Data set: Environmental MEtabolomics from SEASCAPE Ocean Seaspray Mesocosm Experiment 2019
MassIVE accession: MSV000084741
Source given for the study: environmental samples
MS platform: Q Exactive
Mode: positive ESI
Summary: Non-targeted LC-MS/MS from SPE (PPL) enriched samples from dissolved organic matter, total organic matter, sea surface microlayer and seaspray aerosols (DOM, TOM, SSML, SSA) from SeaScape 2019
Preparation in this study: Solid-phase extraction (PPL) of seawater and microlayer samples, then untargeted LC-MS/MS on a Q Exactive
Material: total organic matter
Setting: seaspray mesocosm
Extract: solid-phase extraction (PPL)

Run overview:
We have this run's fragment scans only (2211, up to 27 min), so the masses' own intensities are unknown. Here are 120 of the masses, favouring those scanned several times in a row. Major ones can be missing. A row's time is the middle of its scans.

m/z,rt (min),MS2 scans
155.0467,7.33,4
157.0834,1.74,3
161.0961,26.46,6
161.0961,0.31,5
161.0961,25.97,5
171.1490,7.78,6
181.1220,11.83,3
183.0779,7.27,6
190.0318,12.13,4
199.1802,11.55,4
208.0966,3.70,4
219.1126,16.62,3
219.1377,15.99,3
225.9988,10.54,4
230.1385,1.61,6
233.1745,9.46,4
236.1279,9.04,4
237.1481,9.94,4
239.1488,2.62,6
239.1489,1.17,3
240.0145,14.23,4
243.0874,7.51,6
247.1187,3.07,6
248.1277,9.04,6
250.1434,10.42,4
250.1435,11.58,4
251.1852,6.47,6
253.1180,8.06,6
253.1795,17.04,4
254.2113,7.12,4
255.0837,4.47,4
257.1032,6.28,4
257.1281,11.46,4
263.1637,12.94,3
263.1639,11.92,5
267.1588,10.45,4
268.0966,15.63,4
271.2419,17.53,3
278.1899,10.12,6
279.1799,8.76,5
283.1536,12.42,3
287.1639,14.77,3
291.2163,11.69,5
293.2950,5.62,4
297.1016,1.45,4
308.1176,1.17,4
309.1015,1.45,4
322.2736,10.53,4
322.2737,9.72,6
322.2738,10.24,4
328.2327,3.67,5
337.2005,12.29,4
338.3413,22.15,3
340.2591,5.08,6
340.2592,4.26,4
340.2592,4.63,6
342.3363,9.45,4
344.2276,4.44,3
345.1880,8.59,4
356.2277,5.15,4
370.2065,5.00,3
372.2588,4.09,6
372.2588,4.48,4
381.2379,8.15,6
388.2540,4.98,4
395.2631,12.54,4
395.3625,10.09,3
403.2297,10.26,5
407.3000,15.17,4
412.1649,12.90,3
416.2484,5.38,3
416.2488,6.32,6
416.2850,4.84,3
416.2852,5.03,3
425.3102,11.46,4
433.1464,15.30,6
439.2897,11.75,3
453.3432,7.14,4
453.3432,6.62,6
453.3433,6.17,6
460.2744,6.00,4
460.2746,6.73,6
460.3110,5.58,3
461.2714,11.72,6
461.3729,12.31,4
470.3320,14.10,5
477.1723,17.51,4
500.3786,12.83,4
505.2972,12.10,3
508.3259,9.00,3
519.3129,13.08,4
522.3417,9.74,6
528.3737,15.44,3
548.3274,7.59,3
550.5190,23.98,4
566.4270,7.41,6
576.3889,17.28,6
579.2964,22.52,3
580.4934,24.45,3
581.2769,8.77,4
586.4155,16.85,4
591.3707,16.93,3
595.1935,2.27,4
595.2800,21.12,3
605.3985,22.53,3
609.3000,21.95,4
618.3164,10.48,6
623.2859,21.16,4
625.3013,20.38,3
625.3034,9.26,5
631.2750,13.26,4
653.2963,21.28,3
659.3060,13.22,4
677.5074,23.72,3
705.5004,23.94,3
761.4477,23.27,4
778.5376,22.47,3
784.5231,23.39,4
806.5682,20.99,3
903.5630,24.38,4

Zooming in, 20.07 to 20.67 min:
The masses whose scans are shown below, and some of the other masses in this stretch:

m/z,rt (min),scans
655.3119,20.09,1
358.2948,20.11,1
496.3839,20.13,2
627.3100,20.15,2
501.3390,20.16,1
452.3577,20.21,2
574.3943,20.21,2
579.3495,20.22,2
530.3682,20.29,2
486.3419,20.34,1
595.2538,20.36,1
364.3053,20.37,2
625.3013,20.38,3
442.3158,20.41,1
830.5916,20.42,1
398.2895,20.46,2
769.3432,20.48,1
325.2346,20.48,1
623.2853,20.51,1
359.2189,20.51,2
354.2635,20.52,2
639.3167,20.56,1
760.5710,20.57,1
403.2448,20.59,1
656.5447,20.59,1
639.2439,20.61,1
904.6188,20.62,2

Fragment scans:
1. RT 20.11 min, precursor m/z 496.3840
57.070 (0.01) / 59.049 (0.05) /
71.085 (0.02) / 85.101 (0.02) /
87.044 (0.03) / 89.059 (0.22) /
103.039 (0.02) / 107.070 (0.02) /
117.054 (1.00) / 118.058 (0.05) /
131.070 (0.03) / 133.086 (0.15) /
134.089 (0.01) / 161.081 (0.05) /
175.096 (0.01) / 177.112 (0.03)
[M+NH4]+ of C25H50O8; probably CCCCCCCCCCCCOCCOCCOCCOCCOCCOCC(=O)OC or a near isomer. (p = 0.72). Likely class: Carboxylic acids and derivatives.
Assigned peaks:
  161.081: C7H13O4+
  133.086: C6H13O3+
  117.054: C5H9O3+
  89.059: C4H9O2+
  59.049: C3H7O+

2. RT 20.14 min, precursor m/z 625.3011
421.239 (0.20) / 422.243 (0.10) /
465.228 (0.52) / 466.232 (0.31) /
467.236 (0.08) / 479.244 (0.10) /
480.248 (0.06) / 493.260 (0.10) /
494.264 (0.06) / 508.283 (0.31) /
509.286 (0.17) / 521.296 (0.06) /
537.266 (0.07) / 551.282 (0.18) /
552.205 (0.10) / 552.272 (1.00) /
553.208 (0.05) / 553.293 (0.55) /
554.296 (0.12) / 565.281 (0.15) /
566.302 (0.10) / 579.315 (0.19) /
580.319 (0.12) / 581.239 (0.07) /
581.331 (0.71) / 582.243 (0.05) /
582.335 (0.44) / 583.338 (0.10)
Likely formula C36H40N4O6 ([M+H]+, ion C36H41N4O6+). (p = 0.79). Likely class: Tetrapyrroles and derivatives.
Assigned peaks:
  581.239: C33H33N4O6+
  566.302: C35H40N3O4+
  565.281: C34H37N4O4+
  553.208: C31H29N4O6+
  494.264: C28H36N3O5+
  493.260: C31H33N4O2+
  480.248: C27H34N3O5+
  479.244: C30H31N4O2+
  466.232: C26H32N3O5+
  465.228: C29H29N4O2+
  422.243: C25H32N3O3+
  421.239: C28H29N4+
Candidates for C36H40N4O6 [M+H]+, with the chance of each:
  C=CC1=C(C)C2=NC1=CC1=NC(=CC3=C(C)C(=C(O)O)C(=N3)C(CC(=O)OCC)=C3NC(=C2)C(C)C3CCC(=O)O)C(CC)=C1C, p=8%
  CCC1=C(C)C2=CC3=C(C=CO)C(C)(O)C(=CC4=NC(=CC5=NC(=CC1=N2)C(C)=C5CCC(=O)OC)C(CCC(=O)OC)=C4C)N3, p=6%
  something else, p=86%

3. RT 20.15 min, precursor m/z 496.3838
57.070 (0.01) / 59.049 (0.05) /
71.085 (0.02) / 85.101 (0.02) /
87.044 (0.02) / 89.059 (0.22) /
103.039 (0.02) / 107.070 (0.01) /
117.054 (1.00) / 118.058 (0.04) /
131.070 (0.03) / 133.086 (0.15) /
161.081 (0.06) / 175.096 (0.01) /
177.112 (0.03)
[M+NH4]+ of C25H50O8; probably CCCCCCCCCCCCOCCOCCOCCOCCOCCOCC(=O)OC or a near isomer. (p = 0.73). Likely class: Carboxylic acids and derivatives.
Assigned peaks:
  161.081: C7H13O4+
  133.086: C6H13O3+
  117.054: C5H9O3+
  89.059: C4H9O2+
  59.049: C3H7O+

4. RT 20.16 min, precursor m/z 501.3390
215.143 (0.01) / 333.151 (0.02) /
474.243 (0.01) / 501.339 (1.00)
Elutes with scan 1, and together they fit one molecule, C25H50O8, as [M+NH4]+ there and [M+Na]+ here. That would make the ion C25H50NaO8+.
Assigned peaks:
  501.339: C25H50NaO8+ precursor
  333.151: C13H26NaO8+
  215.143: C15H19O+

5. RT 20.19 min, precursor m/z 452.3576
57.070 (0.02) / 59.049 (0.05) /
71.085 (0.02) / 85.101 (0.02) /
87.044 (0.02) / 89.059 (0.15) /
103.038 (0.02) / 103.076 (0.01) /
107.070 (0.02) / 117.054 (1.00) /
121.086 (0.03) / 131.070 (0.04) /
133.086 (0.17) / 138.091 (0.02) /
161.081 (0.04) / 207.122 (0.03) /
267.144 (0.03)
[M+NH4]+ of C23H46O7; a weak lead is CCCCCCCCCCCCOCCOCCOCCOCCOCC(=O)OC or something close to it. (p = 0.62). Likely class: Carboxylic acids and derivatives.
Assigned peaks:
  161.081: C7H13O4+
  133.086: C6H13O3+
  131.070: C6H11O3+
  117.054: C5H9O3+
  89.059: C4H9O2+
  59.049: C3H7O+

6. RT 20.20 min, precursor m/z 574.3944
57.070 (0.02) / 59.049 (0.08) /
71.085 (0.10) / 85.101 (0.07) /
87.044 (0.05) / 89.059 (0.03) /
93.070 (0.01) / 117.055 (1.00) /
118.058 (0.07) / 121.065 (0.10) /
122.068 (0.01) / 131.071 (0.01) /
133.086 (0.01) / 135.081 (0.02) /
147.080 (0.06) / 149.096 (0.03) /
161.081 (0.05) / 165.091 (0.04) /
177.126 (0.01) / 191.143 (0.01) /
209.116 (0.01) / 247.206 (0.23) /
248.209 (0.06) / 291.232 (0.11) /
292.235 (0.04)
[M+NH4]+ of C30H52O9; a weak lead is CCCCCCCCCc1ccc(OCCOCCOCCOCCOCCOCCOCC(=O)OC)cc1 or something close to it. (p = 0.53). Likely class: Phenol ethers.
Assigned peaks:
  291.232: C19H31O2+
  247.206: C17H27O+
  165.091: C10H13O2+
  161.081: C7H13O4+
  147.080: C10H11O+
  121.065: C8H9O+
  117.055: C5H9O3+
  87.044: C4H7O2+
  85.101: C6H13+
  71.085: C5H11+
  59.049: C3H7O+
Candidates for C30H52O9 [M+NH4]+, with the chance of each:
  CCCCCCCCCc1ccc(OCCOCCOCCOCCOCCOCCOCC(=O)OC)cc1, p=41%
  CCCCCCCCCc1ccc(OCCOCCOCCOCCOCCOCCOCCC(=O)O)cc1, p=19%
  something else, p=40%

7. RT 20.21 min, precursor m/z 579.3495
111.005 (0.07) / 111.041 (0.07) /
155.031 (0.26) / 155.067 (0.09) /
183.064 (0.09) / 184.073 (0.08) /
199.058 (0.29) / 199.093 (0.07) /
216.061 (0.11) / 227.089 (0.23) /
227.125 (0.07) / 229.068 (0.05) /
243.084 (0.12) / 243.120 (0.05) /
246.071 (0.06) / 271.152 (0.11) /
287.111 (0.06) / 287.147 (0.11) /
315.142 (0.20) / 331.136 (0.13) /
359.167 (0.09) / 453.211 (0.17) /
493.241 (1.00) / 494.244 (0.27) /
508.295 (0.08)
Comes out with scan 6, and together they fit one molecule, C30H52O9, as [M+NH4]+ there and [M+Na]+ here. [M+Na]+ of C30H52O9; a weak lead is CCCCCCCCCc1ccc(OCCOCCOCCOCCOCCOCCOCC(=O)OC)cc1 or something close to it. (p = 0.52). Likely class: Phenol ethers. This ion alone may not settle the call.
Assigned peaks:
  493.241: C24H38NaO9+
  359.167: C15H28NaO8+
  331.136: C13H24NaO8+
  315.142: C13H24NaO7+
  287.147: C12H24NaO6+
  287.111: C11H20NaO7+
  271.152: C12H24NaO5+
  243.120: C10H20NaO5+
  243.084: C9H16NaO6+
  229.068: C8H14NaO6+
  227.125: C10H20NaO4+
  227.089: C9H16NaO5+
  199.093: C8H16NaO4+
  199.058: C7H12NaO5+
  155.067: C6H12NaO3+
  155.031: C5H8NaO4+
  111.041: C4H8NaO2+
  111.005: C3H4NaO3+

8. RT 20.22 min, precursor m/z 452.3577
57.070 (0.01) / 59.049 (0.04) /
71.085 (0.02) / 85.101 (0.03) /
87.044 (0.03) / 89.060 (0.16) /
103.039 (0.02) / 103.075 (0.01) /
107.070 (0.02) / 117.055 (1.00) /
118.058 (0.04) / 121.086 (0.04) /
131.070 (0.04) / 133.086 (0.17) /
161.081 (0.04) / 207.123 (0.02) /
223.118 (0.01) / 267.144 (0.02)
[M+NH4]+ of C23H46O7; a weak lead is CCCCCCCCCCCCOCCOCCOCCOCCOCC(=O)OC or something close to it. (p = 0.62). Likely class: Carboxylic acids and derivatives.
Assigned peaks:
  161.081: C7H13O4+
  133.086: C6H13O3+
  117.055: C5H9O3+
  89.060: C4H9O2+
  59.049: C3H7O+

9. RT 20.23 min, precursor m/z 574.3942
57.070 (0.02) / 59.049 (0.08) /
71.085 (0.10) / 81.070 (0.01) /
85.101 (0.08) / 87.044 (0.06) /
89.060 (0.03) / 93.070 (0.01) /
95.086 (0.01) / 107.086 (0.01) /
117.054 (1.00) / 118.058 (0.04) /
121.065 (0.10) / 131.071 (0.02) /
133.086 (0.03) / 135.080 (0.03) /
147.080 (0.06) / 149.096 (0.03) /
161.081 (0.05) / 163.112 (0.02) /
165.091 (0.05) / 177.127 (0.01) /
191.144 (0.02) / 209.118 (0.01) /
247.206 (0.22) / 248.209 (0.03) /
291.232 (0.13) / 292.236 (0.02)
[M+NH4]+ of C30H52O9; a weak lead is CCCCCCCCCc1ccc(OCCOCCOCCOCCOCCOCCOCC(=O)OC)cc1 or something close to it. (p = 0.53). Likely class: Phenol ethers.
Assigned peaks:
  291.232: C19H31O2+
  247.206: C17H27O+
  165.091: C10H13O2+
  161.081: C7H13O4+
  147.080: C10H11O+
  121.065: C8H9O+
  117.054: C5H9O3+
  87.044: C4H7O2+
  85.101: C6H13+
  71.085: C5H11+
  59.049: C3H7O+
Candidates for C30H52O9 [M+NH4]+, with the chance of each:
  CCCCCCCCCc1ccc(OCCOCCOCCOCCOCCOCCOCC(=O)OC)cc1, p=41%
  CCCCCCCCCc1ccc(OCCOCCOCCOCCOCCOCCOCCC(=O)O)cc1, p=19%
  something else, p=40%

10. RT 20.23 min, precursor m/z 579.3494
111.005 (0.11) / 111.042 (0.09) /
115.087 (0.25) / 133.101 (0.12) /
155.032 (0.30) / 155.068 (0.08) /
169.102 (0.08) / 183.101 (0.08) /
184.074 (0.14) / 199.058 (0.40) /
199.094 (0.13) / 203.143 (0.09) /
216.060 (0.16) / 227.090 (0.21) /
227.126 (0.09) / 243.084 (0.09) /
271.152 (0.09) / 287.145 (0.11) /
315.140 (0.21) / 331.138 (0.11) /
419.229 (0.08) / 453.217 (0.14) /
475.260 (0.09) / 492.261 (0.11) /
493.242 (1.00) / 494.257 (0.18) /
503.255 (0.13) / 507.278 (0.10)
Comes out with scan 6, and the two masses fit one molecule, C30H52O9, as [M+NH4]+ there and [M+Na]+ here. From this scan alone: Tentatively CCCCCCCCCc1ccc(OCCOCCOCCOCCOCCOCCOCCC(=O)O)cc1 (C30H52O9, [M+Na]+). This ion alone may not settle the call. (p = 0.55).
Assigned peaks:
  493.242: C24H38NaO9+
  331.138: C15H23O8+
  287.145: C12H24NaO6+
  271.152: C12H24NaO5+
  243.084: C9H16NaO6+
  227.126: C10H20NaO4+
  227.090: C9H16NaO5+
  203.143: C14H19O+
  199.094: C8H16NaO4+
  199.058: C7H12NaO5+
  183.101: C10H15O3+
  155.068: C6H12NaO3+
  155.032: C5H8NaO4+
  133.101: C10H13+
  111.042: C4H8NaO2+
  111.005: C3H4NaO3+

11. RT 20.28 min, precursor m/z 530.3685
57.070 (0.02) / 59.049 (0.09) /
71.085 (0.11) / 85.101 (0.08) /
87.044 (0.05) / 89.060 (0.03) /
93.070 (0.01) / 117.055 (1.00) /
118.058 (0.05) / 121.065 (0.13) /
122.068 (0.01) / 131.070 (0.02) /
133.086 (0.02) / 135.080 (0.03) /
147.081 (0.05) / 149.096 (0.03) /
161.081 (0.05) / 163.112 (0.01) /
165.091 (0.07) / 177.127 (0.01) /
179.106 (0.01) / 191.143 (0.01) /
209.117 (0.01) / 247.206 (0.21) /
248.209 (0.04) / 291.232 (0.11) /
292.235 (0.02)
[M+NH4]+ of C28H48O8; a weak lead is CCCCCCCCCc1ccc(OCCOCCOCCOCCOCCOCC(=O)OC)cc1 or something close to it. (p = 0.51).
Assigned peaks:
  291.232: C19H31O2+
  247.206: C17H27O+
  165.091: C10H13O2+
  161.081: C7H13O4+
  147.081: C10H11O+
  121.065: C8H9O+
  117.055: C5H9O3+
  87.044: C4H7O2+
  85.101: C6H13+
  71.085: C5H11+
  59.049: C3H7O+
Candidates for C28H48O8 [M+NH4]+, with the chance of each:
  CCCCCCCCCc1ccc(OCCOCCOCCOCCOCCOCC(=O)OC)cc1, p=27%
  CCCCCCC(C)(C)c1ccc(OCCOCCOCCOCCOCCOCC(=O)OC)cc1 (in silico), p=9%
  something else, p=64%

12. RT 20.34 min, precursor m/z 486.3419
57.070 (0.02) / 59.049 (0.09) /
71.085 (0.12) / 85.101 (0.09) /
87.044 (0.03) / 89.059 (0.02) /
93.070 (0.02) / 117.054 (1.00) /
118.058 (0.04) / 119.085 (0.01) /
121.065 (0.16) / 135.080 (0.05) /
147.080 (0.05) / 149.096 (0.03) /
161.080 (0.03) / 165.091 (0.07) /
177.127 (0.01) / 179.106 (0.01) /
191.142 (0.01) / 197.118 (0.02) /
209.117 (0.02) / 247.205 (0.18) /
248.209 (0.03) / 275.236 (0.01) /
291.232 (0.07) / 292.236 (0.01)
[M+NH4]+ of C26H44O7; a weak lead is CCCCCCCCCc1ccc(OCCOCCOCCOCCOCC(=O)OC)cc1 or something close to it. (p = 0.52).
Assigned peaks:
  291.232: C19H31O2+
  247.205: C17H27O+
  165.091: C10H13O2+
  147.080: C10H11O+
  135.080: C9H11O+
  121.065: C8H9O+
  117.054: C5H9O3+
  85.101: C6H13+
  71.085: C5H11+
  59.049: C3H7O+
Candidates for C26H44O7 [M+NH4]+, with the chance of each:
  CCCCCCCCCc1ccc(OCCOCCOCCOCCOCC(=O)OC)cc1, p=27%
  something else, p=73%

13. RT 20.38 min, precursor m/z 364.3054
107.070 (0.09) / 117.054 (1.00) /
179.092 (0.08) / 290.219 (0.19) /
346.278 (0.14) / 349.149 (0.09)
Likely formula C19H38O5 ([M+NH4]+, ion C19H42NO5+). (p = 0.93).
Assigned peaks:
  179.092: C7H15O5+
  117.054: C5H9O3+
  107.070: C4H11O3+
Candidates for C19H38O5 [M+NH4]+, with the chance of each:
  methyl 2-[2-(2-dodecoxyethoxy)ethoxy]acetate, CCCCCCCCCCCCOCCOCCOCC(=O)OC, p=48%
  3-[2-(2-dodecoxyethoxy)ethoxy]propanoic acid, CCCCCCCCCCCCOCCOCCOCCC(=O)O, p=7%
  something else, p=45%

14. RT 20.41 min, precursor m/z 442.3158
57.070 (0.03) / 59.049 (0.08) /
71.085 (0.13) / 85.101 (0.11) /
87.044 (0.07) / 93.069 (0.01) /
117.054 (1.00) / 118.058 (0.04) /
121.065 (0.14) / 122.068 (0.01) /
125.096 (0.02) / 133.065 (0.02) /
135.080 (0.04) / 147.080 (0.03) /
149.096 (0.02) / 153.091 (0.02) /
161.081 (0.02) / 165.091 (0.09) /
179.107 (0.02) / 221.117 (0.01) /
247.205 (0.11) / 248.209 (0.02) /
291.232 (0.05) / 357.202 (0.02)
[M+NH4]+ of C24H40O6; a weak lead is CCCCCCCCCc1ccc(OCCOCCOCCOCC(=O)OC)cc1 or something close to it. (p = 0.52). Likely class: Phenol ethers.
Assigned peaks:
  291.232: C19H31O2+
  247.205: C17H27O+
  165.091: C10H13O2+
  135.080: C9H11O+
  121.065: C8H9O+
  117.054: C5H9O3+
  87.044: C4H7O2+
  85.101: C6H13+
  71.085: C5H11+
  59.049: C3H7O+
Candidates for C24H40O6 [M+NH4]+, with the chance of each:
  CCCCCCCCCc1ccc(OCCOCCOCCOCC(=O)OC)cc1, p=43%
  CCCCCCC(C)(C)c1ccc(OCCOCCOCCOCC(=O)OC)cc1 (in silico), p=4%
  something else, p=53%

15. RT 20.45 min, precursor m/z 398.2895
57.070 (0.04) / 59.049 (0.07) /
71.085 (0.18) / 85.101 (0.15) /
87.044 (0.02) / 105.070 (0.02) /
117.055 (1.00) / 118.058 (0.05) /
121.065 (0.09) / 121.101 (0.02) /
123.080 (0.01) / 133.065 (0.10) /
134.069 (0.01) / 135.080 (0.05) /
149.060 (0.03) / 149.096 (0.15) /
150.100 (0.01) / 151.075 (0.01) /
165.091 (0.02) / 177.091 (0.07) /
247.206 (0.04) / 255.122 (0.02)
[M+NH4]+ of C22H36O5; a weak lead is methyl 2-[2-[2-(4-nonylphenoxy)ethoxy]ethoxy]acetate, CCCCCCCCCc1ccc(OCCOCCOCC(=O)OC)cc1 or something close to it. (p = 0.50).
Assigned peaks:
  247.206: C17H27O+
  177.091: C11H13O2+
  149.096: C10H13O+
  135.080: C9H11O+
  133.065: C9H9O+
  121.065: C8H9O+
  117.055: C5H9O3+
  85.101: C6H13+
  71.085: C5H11+
  59.049: C3H7O+
  57.070: C4H9+

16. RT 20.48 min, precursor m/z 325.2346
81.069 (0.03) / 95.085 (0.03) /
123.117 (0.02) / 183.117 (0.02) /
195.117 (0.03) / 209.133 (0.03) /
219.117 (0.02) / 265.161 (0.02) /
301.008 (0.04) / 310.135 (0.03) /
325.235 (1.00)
Ion formula probably C17H34NaO4+. A better scan would help confirm this.

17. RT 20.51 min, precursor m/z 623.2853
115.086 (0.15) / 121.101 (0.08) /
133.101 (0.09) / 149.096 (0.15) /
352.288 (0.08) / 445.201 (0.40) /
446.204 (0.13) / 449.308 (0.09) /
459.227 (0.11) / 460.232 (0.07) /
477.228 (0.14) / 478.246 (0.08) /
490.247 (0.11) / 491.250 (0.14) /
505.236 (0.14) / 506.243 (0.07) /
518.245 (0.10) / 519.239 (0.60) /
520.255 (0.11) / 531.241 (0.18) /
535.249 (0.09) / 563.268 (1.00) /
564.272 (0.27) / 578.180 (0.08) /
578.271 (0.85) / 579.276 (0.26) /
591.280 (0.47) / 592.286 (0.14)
Ion formula probably C36H39N4O6+.

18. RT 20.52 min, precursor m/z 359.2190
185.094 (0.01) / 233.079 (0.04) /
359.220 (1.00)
Likely formula C20H32O4 ([M+Na]+, ion C20H32NaO4+). (p = 0.88).
Assigned peaks:
  359.220: C20H32NaO4+ precursor
  233.079: C11H14NaO4+
  185.094: C11H14NaO+

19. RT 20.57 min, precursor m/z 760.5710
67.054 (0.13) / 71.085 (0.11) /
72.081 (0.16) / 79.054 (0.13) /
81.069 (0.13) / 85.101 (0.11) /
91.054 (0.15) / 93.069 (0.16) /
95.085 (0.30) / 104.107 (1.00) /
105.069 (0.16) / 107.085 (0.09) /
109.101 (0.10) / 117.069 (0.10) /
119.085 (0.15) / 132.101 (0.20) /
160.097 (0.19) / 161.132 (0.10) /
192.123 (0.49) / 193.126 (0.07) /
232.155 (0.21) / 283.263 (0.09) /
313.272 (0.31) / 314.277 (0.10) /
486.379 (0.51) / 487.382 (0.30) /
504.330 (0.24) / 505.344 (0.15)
Likely formula C45H77NO8 ([M+H]+, ion C45H78NO8+). (p = 0.73). Likely class: Glycerolipids.
Assigned peaks:
  504.330: C29H46NO6+
  486.379: C27H52NO6+
  283.263: C18H35O2+
  232.155: C11H22NO4+
  192.123: C8H18NO4+
  161.132: C12H17+
  160.097: C7H14NO3+
  132.101: C6H14NO2+
  119.085: C9H11+
  117.069: C9H9+
  109.101: C8H13+
  107.085: C8H11+
  105.069: C8H9+
  104.107: C5H14NO+
  95.085: C7H11+
  93.069: C7H9+
  91.054: C7H7+
  85.101: C6H13+
  81.069: C6H9+
  79.054: C6H7+
  72.081: C4H10N+
  71.085: C5H11+
  67.054: C5H7+

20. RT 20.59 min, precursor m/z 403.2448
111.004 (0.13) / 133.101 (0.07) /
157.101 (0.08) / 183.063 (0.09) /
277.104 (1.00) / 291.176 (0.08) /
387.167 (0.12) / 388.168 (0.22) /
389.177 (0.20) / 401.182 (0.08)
Low-mass fragments fit 157.101 C12H13+, 133.101 C10H13+. No formula scored well. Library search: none.

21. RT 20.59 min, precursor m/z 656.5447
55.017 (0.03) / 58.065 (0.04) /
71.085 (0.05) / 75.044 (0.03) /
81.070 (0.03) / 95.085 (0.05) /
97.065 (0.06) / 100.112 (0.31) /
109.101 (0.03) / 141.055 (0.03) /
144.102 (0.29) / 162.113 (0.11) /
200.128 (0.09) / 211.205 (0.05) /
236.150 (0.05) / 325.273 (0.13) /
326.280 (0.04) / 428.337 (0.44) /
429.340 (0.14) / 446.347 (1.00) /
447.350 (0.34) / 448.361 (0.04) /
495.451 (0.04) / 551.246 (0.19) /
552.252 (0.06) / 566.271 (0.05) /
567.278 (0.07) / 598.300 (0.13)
Likely formula C38H73NO7 ([M+H]+, ion C38H74NO7+). (p = 0.96). Likely class: Glycerolipids.
Assigned peaks:
  446.347: C24H48NO6+
  428.337: C24H46NO5+
  325.273: C20H37O3+
  211.205: C14H27O+
  200.128: C10H18NO3+
  162.113: C7H16NO3+
  144.102: C7H14NO2+
  100.112: C6H14N+
  97.065: C6H9O+
  95.085: C7H11+
  71.085: C5H11+
  58.065: C3H8N+
Candidates for C38H73NO7 [M+H]+, with the chance of each:
  CCCCCCCCCCCCCC(=O)OCC(COCC(C[N+](C)(C)C)C(=O)[O-])OC(=O)CCCCCCCCCCCCC, p=16%
  something else, p=84%

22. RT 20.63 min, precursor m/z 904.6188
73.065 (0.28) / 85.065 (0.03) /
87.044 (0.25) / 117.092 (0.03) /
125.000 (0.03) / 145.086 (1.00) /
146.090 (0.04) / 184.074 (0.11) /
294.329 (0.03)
Low-mass fragments fit 145.086 C7H13O3+, 87.044 C4H7O2+, 73.065 C4H9O+. No formula scored well. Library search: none.

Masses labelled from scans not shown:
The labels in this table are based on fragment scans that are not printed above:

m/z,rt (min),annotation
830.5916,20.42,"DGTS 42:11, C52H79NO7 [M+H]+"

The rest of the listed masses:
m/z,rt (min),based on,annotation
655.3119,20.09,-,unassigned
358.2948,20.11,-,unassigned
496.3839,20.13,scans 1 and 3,"likely CCCCCCCCCCCCOCCOCCOCCOCCOCCOCC(=O)OC or an isomer, C25H50O8 [M+NH4]+, usually a lab contaminant"
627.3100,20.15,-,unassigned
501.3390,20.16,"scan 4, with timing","probably [M+Na]+ of the molecule that gives 496.3839 (likely CCCCCCCCCCCCOCCOCCOCCOCCOCCOCC(=O)OC or an isomer), usually a lab contaminant"
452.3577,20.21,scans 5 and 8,"tentatively CCCCCCCCCCCCOCCOCCOCCOCCOCC(=O)OC or an isomer, C23H46O7 [M+NH4]+, usually a lab contaminant"
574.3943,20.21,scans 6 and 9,"tentatively CCCCCCCCCc1ccc(OCCOCCOCCOCCOCCOCCOCC(=O)OC)cc1 or an isomer, C30H52O9 [M+NH4]+, usually a lab contaminant"
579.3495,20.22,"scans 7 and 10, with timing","probably [M+Na]+ of the molecule that gives 574.3943 (C30H52O9), usually a lab contaminant"
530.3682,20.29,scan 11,"tentatively CCCCCCCCCc1ccc(OCCOCCOCCOCCOCCOCC(=O)OC)cc1 or an isomer, C28H48O8 [M+NH4]+, usually a lab contaminant"
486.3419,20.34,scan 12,"tentatively CCCCCCCCCc1ccc(OCCOCCOCCOCCOCC(=O)OC)cc1 or an isomer, C26H44O7 [M+NH4]+, usually a lab contaminant"
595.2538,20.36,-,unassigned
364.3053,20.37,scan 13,probably C19H38O5 [M+NH4]+
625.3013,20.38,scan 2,probably C36H40N4O6 [M+H]+
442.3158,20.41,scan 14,"tentatively CCCCCCCCCc1ccc(OCCOCCOCCOCC(=O)OC)cc1 or an isomer, C24H40O6 [M+NH4]+, usually a lab contaminant"
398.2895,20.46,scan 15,"tentatively methyl 2-[2-[2-(4-nonylphenoxy)ethoxy]ethoxy]acetate or an isomer, C22H36O5 [M+NH4]+, usually a lab contaminant"
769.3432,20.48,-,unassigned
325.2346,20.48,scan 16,tentatively C17H34NaO4+
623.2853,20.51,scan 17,tentatively C36H39N4O6+
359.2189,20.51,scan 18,probably C20H32O4 [M+Na]+
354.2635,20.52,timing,probably [M+NH4]+ of the molecule that gives 359.2189 (C20H32O4)
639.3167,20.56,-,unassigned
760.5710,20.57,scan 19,probably C45H77NO8 [M+H]+
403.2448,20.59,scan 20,unassigned
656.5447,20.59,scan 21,probably C38H73NO7 [M+H]+
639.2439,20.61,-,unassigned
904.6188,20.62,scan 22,unassigned

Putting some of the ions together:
- At 20.13 min, 2 masses probably come from one molecule, likely CCCCCCCCCCCCOCCOCCOCCOCCOCCOCC(=O)OC or an isomer (C25H50O8), usually a lab contaminant: 496.3839 [M+NH4]+ and 501.3390 [M+Na]+.
- At 20.21 min, 2 masses probably come from one molecule, tentatively CCCCCCCCCc1ccc(OCCOCCOCCOCCOCCOCCOCC(=O)OC)cc1 or an isomer (C30H52O9), usually a lab contaminant: 574.3943 [M+NH4]+ and 579.3495 [M+Na]+.
- At 20.51 min, 2 masses probably come from one molecule, C20H32O4: 359.2189 [M+Na]+ and 354.2635 [M+NH4]+.